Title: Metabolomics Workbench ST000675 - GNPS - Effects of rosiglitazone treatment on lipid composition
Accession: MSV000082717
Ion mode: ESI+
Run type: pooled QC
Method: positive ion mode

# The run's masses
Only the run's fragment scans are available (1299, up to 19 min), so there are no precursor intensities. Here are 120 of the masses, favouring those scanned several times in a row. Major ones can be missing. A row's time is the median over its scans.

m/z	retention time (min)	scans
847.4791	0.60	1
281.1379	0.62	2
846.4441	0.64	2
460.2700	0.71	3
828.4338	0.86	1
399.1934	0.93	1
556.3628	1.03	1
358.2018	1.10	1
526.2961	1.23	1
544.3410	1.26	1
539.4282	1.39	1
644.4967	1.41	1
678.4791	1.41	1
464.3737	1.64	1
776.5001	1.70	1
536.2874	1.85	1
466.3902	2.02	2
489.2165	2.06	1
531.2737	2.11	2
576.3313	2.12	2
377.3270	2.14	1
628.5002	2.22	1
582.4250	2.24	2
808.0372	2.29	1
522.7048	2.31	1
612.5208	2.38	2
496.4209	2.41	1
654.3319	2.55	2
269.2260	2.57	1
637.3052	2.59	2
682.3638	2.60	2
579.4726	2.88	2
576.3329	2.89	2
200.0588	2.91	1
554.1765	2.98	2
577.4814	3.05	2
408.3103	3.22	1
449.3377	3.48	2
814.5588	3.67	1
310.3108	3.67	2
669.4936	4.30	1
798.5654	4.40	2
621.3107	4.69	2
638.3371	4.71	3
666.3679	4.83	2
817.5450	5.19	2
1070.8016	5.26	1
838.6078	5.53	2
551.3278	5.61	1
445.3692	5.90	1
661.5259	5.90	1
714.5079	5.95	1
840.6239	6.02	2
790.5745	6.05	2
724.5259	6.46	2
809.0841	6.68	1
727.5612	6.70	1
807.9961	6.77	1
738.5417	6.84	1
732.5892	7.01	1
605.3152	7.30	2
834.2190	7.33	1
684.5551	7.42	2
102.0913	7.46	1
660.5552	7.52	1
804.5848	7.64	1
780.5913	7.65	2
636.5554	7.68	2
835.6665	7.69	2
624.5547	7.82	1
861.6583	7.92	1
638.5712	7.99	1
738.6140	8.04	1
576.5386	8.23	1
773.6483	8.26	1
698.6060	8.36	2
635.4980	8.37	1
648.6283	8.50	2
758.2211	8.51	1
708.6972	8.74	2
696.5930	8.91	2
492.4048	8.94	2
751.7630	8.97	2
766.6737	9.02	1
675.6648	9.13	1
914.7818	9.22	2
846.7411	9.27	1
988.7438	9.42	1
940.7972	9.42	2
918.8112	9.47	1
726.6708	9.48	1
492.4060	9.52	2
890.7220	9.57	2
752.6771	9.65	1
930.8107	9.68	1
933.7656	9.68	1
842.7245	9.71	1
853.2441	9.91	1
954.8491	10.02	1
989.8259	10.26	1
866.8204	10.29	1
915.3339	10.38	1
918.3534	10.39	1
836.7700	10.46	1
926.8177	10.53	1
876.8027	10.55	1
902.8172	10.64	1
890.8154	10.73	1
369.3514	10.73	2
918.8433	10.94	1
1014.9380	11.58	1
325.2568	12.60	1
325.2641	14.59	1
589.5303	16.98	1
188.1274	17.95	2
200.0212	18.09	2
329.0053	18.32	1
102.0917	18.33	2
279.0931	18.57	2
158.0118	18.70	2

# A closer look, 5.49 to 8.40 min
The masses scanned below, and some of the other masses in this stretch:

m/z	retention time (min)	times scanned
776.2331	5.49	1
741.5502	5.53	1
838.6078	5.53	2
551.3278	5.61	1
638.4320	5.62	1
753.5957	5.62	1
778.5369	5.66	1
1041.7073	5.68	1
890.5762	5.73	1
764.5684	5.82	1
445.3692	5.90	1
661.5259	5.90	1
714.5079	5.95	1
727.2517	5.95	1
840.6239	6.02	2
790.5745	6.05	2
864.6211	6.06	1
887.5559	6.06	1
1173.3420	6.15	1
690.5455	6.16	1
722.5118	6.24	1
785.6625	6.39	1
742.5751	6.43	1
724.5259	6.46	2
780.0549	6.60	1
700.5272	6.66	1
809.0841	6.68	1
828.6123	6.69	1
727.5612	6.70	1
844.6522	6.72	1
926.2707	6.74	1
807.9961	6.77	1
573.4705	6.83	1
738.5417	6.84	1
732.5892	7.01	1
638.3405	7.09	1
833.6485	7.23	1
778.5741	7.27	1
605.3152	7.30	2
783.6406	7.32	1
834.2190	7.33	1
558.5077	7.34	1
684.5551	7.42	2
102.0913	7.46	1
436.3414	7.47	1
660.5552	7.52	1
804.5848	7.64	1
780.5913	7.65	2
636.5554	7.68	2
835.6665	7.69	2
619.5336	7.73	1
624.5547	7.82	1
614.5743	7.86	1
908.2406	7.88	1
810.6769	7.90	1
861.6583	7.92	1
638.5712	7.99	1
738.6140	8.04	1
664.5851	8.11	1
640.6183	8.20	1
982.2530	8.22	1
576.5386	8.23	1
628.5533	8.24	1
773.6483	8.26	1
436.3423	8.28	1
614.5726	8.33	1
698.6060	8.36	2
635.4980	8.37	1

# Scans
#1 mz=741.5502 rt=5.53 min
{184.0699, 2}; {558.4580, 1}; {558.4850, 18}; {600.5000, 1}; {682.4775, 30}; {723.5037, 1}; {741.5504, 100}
Likely formula C39H79N2O7P ([M+Na]+, ion C39H79N2NaO7P+). (p = 0.97). Likely class: Sphingolipids.
Peaks: 558.4850 = C34H65NNaO3+ loss of C5H14NO4P | 682.4775 = C36H70NNaO7P+ loss of C3H9N | 741.5504 = C39H79N2NaO7P+ precursor

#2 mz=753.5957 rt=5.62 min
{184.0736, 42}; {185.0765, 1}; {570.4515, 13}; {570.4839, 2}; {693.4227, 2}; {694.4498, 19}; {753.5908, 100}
Likely formula C43H81N2O6P ([M+H]+, ion C43H82N2O6P+). (p = 0.81).
Peaks: 184.0736 = C5H15NO4P+ | 753.5908 = C43H82N2O6P+ precursor

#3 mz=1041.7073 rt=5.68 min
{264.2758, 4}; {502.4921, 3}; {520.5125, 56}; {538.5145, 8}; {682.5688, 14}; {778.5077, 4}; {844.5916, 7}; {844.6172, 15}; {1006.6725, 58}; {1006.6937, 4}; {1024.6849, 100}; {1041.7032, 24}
Likely formula C52H97NO18 ([M+NH4]+, ion C52H101N2O18+). (p = 0.97). Likely class: Sphingolipids.
Peaks: 844.6172 = C46H86NO12+ loss of C6H15NO6 | 1006.6725 = C52H96NO17+ loss of H2O + NH3 | 1024.6849 = C52H98NO18+ loss of NH3 | 1041.7032 = C52H101N2O18+ precursor

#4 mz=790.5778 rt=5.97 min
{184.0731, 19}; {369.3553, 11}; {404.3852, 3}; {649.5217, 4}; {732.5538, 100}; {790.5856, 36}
Best ion formula, uncertain: C46H81NO7P+. This scan alone may not settle the call. Much of the strong signal is not assigned to this ion.

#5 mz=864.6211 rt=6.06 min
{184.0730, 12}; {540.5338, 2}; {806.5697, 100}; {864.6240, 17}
Best ion formula, uncertain: C46H88NO13+. The selected precursor is its M+2 isotope peak.

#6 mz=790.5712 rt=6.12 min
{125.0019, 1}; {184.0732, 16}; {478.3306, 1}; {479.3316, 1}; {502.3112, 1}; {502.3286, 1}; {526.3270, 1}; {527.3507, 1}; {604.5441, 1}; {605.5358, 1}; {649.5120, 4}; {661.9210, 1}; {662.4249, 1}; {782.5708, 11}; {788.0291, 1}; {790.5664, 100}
Lipid: PC O-38:7 (C46H80NO7P, [M+H]+). Only the total of carbons and double bonds is known.
Peaks: 184.0732 = C5H15NO4P+ | 478.3306 = C24H49NO6P+ | 479.3316 = C28H48O4P+ | 502.3112 = C29H45NO4P+ | 526.3270 = C28H49NO6P+

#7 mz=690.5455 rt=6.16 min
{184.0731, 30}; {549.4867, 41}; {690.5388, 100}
Likely the lipid PC O-30:1 (C38H76NO7P, [M+H]+). This scan alone may not settle the call. (p = 0.82).
Peaks: 184.0731 = C5H15NO4P+ | 549.4867 = C35H65O4+ | 690.5388 = C38H77NO7P+ precursor

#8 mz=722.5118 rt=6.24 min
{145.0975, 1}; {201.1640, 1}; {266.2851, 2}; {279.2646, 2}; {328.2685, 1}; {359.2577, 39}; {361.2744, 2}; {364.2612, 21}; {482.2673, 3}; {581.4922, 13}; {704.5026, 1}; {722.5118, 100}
Likely formula C41H72NO7P ([M+H]+, ion C41H73NO7P+). (p = 0.99). Likely class: Glycerophospholipids.
Peaks: 266.2851 = C18H36N+ | 359.2577 = C23H35O3+ | 361.2744 = C23H37O3+ | 364.2612 = C18H39NO4P+ | 482.2673 = C25H41NO6P+ | 722.5118 = C41H73NO7P+ precursor

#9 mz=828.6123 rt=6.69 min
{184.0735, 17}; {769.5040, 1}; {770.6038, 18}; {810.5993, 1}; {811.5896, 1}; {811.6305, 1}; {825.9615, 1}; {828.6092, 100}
Tentatively the lipid PC 38:3;O (C46H86NO9P, [M+H]+). (p = 0.66).
Peaks: 184.0735 = C5H15NO4P+ | 770.6038 = C44H85NO7P+ loss of C2H2O2 | 810.5993 = C46H85NO8P+ loss of H2O | 811.5896 = C46H84O9P+ loss of NH3 | 828.6092 = C46H87NO9P+ precursor

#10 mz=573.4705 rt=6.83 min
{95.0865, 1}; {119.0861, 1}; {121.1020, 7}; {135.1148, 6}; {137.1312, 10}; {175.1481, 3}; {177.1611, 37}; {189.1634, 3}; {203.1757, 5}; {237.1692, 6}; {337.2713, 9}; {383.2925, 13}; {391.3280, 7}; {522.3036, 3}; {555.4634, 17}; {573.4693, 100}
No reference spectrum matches. No formula scored well. Mass differences fit H2O to 555.4634. Small ions: 121.1020 C9H13+.

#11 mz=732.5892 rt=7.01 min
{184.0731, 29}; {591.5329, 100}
Likely the lipid PC O-33:1 (C41H82NO7P, [M+H]+). (p = 0.85).
Peaks: 184.0731 = C5H15NO4P+ | 591.5329 = C38H71O4+

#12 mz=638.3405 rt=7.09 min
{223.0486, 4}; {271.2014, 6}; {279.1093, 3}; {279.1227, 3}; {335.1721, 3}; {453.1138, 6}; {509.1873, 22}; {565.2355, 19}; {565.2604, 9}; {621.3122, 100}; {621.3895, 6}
Best ion formula, uncertain: C33H54NO7P2+. (p = 0.59).
Possible structures for C33H50O7P2 [M+NH4]+ (probability): 0.20 CC(C)(C)c1ccc(OP2OCC3(CO2)COP(=O)(Oc2ccc(C(C)(C)C)cc2C(C)(C)C)OC3)c(C(C)(C)C)c1 | 0.80 other
Peaks: 223.0486 = C4H17O6P2+ | 509.1873 = C25H35O7P2+ loss of C8H19N | 621.3122 = C33H51O7P2+ loss of NH3

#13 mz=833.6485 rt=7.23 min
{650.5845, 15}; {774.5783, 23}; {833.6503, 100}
[M+Na]+ of SM 42:3;O2, C47H91N2O6P. (p = 0.97).
Peaks: 774.5783 = C44H82NNaO6P+ loss of C3H9N | 833.6503 = C47H91N2NaO6P+ precursor

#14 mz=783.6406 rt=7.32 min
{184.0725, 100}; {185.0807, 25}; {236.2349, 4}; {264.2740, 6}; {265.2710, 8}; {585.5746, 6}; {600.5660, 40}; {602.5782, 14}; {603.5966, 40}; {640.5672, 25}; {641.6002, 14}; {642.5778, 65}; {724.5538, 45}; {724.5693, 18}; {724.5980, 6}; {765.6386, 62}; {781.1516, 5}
Best ion formula, uncertain: C43H89N2NaO6P+. This ion alone may not settle the call. (p = 0.63).
Peaks: 236.2349 = C14H31NNa+

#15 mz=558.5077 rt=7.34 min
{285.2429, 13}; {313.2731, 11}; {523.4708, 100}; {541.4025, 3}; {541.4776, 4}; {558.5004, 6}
Best ion formula, uncertain: C33H68NO5+.
Peaks: 285.2429 = C17H33O3+ | 313.2731 = C19H37O3+ | 523.4708 = C33H63O4+ loss of H2O + NH3

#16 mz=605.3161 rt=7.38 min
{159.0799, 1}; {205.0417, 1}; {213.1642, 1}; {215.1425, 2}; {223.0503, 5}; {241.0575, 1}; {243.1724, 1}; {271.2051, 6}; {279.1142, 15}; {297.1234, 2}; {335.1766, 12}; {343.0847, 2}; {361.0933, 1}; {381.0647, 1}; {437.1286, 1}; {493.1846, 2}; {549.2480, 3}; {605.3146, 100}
Putatively Bis (2,4-di-tert-butylphenyl) pentaerythritol diphosphite (C33H50O6P2, [M+H]+): CC(C)(C)c1ccc(OP2OCC3(CO2)COP(Oc2ccc(C(C)(C)C)cc2C(C)(C)C)OC3)c(C(C)(C)C)c1 No standard was run, so an isomer is possible.
Peaks: 159.0799 = C11H11O+ | 213.1642 = C16H21+ | 215.1425 = C15H19O+ | 223.0503 = C4H17O6P2+ | 271.2051 = C19H27O+ | 605.3146 = C33H51O6P2+ precursor

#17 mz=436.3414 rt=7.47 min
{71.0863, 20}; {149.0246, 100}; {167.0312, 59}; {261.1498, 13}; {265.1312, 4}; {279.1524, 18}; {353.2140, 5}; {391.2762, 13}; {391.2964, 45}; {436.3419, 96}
Composition C26H46NO4+; not identified further. This scan alone may not settle the call.

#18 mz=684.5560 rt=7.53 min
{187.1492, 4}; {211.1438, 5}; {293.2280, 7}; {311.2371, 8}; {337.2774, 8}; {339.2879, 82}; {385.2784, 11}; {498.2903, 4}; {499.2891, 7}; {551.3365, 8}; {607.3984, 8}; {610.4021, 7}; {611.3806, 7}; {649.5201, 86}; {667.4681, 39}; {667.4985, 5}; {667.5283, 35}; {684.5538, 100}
Likely formula C43H70O5 ([M+NH4]+, ion C43H74NO5+). (p = 0.96). Likely class: Glycerolipids.
Peaks: 187.1492 = C14H19+ | 293.2280 = C22H29+ | 311.2371 = C22H31O+ | 339.2879 = C21H39O3+ | 649.5201 = C43H69O4+ loss of H2O + NH3 | 667.5283 = C43H71O5+ loss of NH3 | 684.5538 = C43H74NO5+ precursor

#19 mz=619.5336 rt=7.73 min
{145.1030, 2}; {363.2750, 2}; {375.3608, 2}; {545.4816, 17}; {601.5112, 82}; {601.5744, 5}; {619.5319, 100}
Composition C39H71O5+; not identified further. This scan alone may not settle the call.

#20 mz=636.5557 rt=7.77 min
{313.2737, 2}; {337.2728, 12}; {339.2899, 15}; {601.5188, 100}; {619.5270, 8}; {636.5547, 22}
Likely formula C39H70O5 ([M+NH4]+, ion C39H74NO5+). (p = 0.99). Likely class: Glycerolipids.
Peaks: 337.2728 = C21H37O3+ | 339.2899 = C21H39O3+ | 601.5188 = C39H69O4+ loss of H2O + NH3 | 619.5270 = C39H71O5+ loss of NH3 | 636.5547 = C39H74NO5+ precursor

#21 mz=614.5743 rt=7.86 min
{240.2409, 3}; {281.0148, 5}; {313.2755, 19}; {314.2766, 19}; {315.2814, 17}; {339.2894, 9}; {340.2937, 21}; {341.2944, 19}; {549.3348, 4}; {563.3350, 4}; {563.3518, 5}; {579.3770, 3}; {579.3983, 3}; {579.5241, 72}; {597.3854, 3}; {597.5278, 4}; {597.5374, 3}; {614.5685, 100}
Composition C37H76NO5+; not identified further. This scan alone may not settle the call.

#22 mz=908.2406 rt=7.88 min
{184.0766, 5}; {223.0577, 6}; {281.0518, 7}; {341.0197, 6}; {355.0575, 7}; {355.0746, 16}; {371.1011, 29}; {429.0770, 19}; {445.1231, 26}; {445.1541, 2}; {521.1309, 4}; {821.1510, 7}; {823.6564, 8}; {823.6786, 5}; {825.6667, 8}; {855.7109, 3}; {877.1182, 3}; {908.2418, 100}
Likely siloxane background ion. This scan alone may not settle the call. (p = 0.93)

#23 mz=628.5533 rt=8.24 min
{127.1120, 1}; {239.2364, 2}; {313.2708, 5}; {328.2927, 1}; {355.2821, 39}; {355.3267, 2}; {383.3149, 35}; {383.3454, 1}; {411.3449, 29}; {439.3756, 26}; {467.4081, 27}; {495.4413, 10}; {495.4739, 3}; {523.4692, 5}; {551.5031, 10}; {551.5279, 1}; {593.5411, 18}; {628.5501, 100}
Composition C37H74NO6+; not identified further. (p = 1.00). Likely class: Glycerolipids.
Peaks: 239.2364 = C16H31O+ | 383.3149 = C23H43O4+ | 411.3449 = C25H47O4+ | 467.4081 = C29H55O4+ loss of C8H19NO2 | 495.4413 = C31H59O4+ loss of C6H15NO2 | 551.5031 = C35H67O4+ loss of C2H7NO2 | 628.5501 = C37H74NO6+ precursor

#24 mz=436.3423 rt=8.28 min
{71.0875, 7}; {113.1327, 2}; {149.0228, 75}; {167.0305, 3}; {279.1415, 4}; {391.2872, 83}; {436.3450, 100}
Likely formula C26H42O4 ([M+NH4]+, ion C26H46NO4+). (p = 0.94). Likely class: Benzene and substituted derivatives.
Peaks: 149.0228 = C8H5O3+ | 391.2872 = C24H39O4+ loss of C2H7N | 436.3450 = C26H46NO4+ precursor

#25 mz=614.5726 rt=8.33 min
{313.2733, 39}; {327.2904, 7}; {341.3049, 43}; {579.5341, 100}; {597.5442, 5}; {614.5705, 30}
DG 16:0_18:0, C37H72O5, [M+NH4]+; diacylglycerol by its class-specific fragments. Branching and the place of the chain on the backbone are not determined.
Peaks: 313.2733 = C19H37O3+ | 327.2904 = C20H39O3+ | 341.3049 = C21H41O3+ | 579.5341 = C37H71O4+ loss of H2O + NH3 | 597.5442 = C37H73O5+ loss of NH3 | 614.5705 = C37H76NO5+ precursor

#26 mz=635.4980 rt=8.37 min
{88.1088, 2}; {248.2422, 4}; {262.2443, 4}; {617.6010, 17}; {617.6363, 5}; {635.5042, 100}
Comes out with scan 25, and the two masses fit one molecule, C37H72O5, as [M+NH4]+ there and [M+K]+ here. So this ion is probably C37H72KO5+.

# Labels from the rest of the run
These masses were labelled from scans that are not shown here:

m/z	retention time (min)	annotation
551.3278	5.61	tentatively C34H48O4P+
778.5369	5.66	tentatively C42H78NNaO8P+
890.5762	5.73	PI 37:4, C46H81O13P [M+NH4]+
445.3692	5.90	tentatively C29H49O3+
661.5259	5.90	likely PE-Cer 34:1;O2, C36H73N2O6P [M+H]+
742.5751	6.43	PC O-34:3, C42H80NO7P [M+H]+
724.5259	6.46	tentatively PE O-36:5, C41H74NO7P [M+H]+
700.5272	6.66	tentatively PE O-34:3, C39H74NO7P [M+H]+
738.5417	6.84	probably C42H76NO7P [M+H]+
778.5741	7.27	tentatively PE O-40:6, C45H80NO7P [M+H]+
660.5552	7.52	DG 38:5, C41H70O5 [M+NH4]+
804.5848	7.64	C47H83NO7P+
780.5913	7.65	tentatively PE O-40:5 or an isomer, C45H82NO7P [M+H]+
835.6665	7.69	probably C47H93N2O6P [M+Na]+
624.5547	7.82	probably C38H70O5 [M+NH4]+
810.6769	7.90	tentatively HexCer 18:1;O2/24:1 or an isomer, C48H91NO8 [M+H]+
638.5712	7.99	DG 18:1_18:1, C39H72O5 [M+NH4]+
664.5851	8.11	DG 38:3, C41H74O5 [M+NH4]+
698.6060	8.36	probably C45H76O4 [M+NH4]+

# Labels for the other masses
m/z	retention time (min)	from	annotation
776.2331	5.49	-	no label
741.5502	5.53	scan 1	probably C39H79N2O7P [M+Na]+
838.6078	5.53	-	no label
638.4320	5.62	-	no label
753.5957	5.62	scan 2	probably C43H81N2O6P [M+H]+
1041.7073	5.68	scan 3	probably C52H97NO18 [M+NH4]+
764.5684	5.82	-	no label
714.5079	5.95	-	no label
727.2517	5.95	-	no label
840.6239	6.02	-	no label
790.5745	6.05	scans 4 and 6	PC O-38:7, C46H80NO7P [M+H]+
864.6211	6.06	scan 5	perhaps an isotope peak of C46H88NO13+
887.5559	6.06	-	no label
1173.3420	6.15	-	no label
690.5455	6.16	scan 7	likely PC O-30:1, C38H76NO7P [M+H]+
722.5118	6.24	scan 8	probably C41H72NO7P [M+H]+
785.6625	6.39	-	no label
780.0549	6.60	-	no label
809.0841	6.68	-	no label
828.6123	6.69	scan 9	tentatively PC 38:3;O, C46H86NO9P [M+H]+
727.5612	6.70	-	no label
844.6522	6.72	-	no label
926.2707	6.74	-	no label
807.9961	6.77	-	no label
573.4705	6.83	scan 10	no label
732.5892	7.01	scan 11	likely PC O-33:1, C41H82NO7P [M+H]+
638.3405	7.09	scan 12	tentatively C33H54NO7P2+
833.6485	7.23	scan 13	SM 42:3;O2, C47H91N2O6P [M+Na]+
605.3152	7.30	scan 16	putatively Bis (2,4-di-tert-butylphenyl) pentaerythritol diphosphite, C33H50O6P2 [M+H]+, usually a lab contaminant
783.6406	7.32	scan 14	tentatively C43H89N2NaO6P+
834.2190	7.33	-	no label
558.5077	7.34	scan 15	tentatively C33H68NO5+
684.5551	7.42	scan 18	probably C43H70O5 [M+NH4]+
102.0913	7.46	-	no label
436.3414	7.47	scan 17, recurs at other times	probably C26H46NO4+ (perhaps background, or a peak's tail)
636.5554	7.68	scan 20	probably C39H70O5 [M+NH4]+
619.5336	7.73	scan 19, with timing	probably [M+H]+ of the molecule that gives 636.5554 (C39H70O5)
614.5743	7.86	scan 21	probably C37H76NO5+
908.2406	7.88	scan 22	probably a siloxane background ion
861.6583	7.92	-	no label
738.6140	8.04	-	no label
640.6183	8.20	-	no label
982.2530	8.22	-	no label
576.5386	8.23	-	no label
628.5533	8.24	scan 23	C37H74NO6+
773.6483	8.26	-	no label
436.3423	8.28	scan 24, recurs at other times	probably C26H42O4 [M+NH4]+ (perhaps background, or a peak's tail)
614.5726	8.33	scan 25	DG 16:0_18:0, C37H72O5 [M+NH4]+
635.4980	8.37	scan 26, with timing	probably [M+K]+ of the molecule that gives 614.5726 (DG 16:0_18:0)

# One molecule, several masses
- At 7.68 min, 2 masses probably come from one molecule, C39H70O5: 636.5554 [M+NH4]+ and 619.5336 [M+H]+.
- At 8.33 min, 2 masses probably come from one molecule, DG 16:0_18:0 (C37H72O5): 614.5726 [M+NH4]+ and 635.4980 [M+K]+.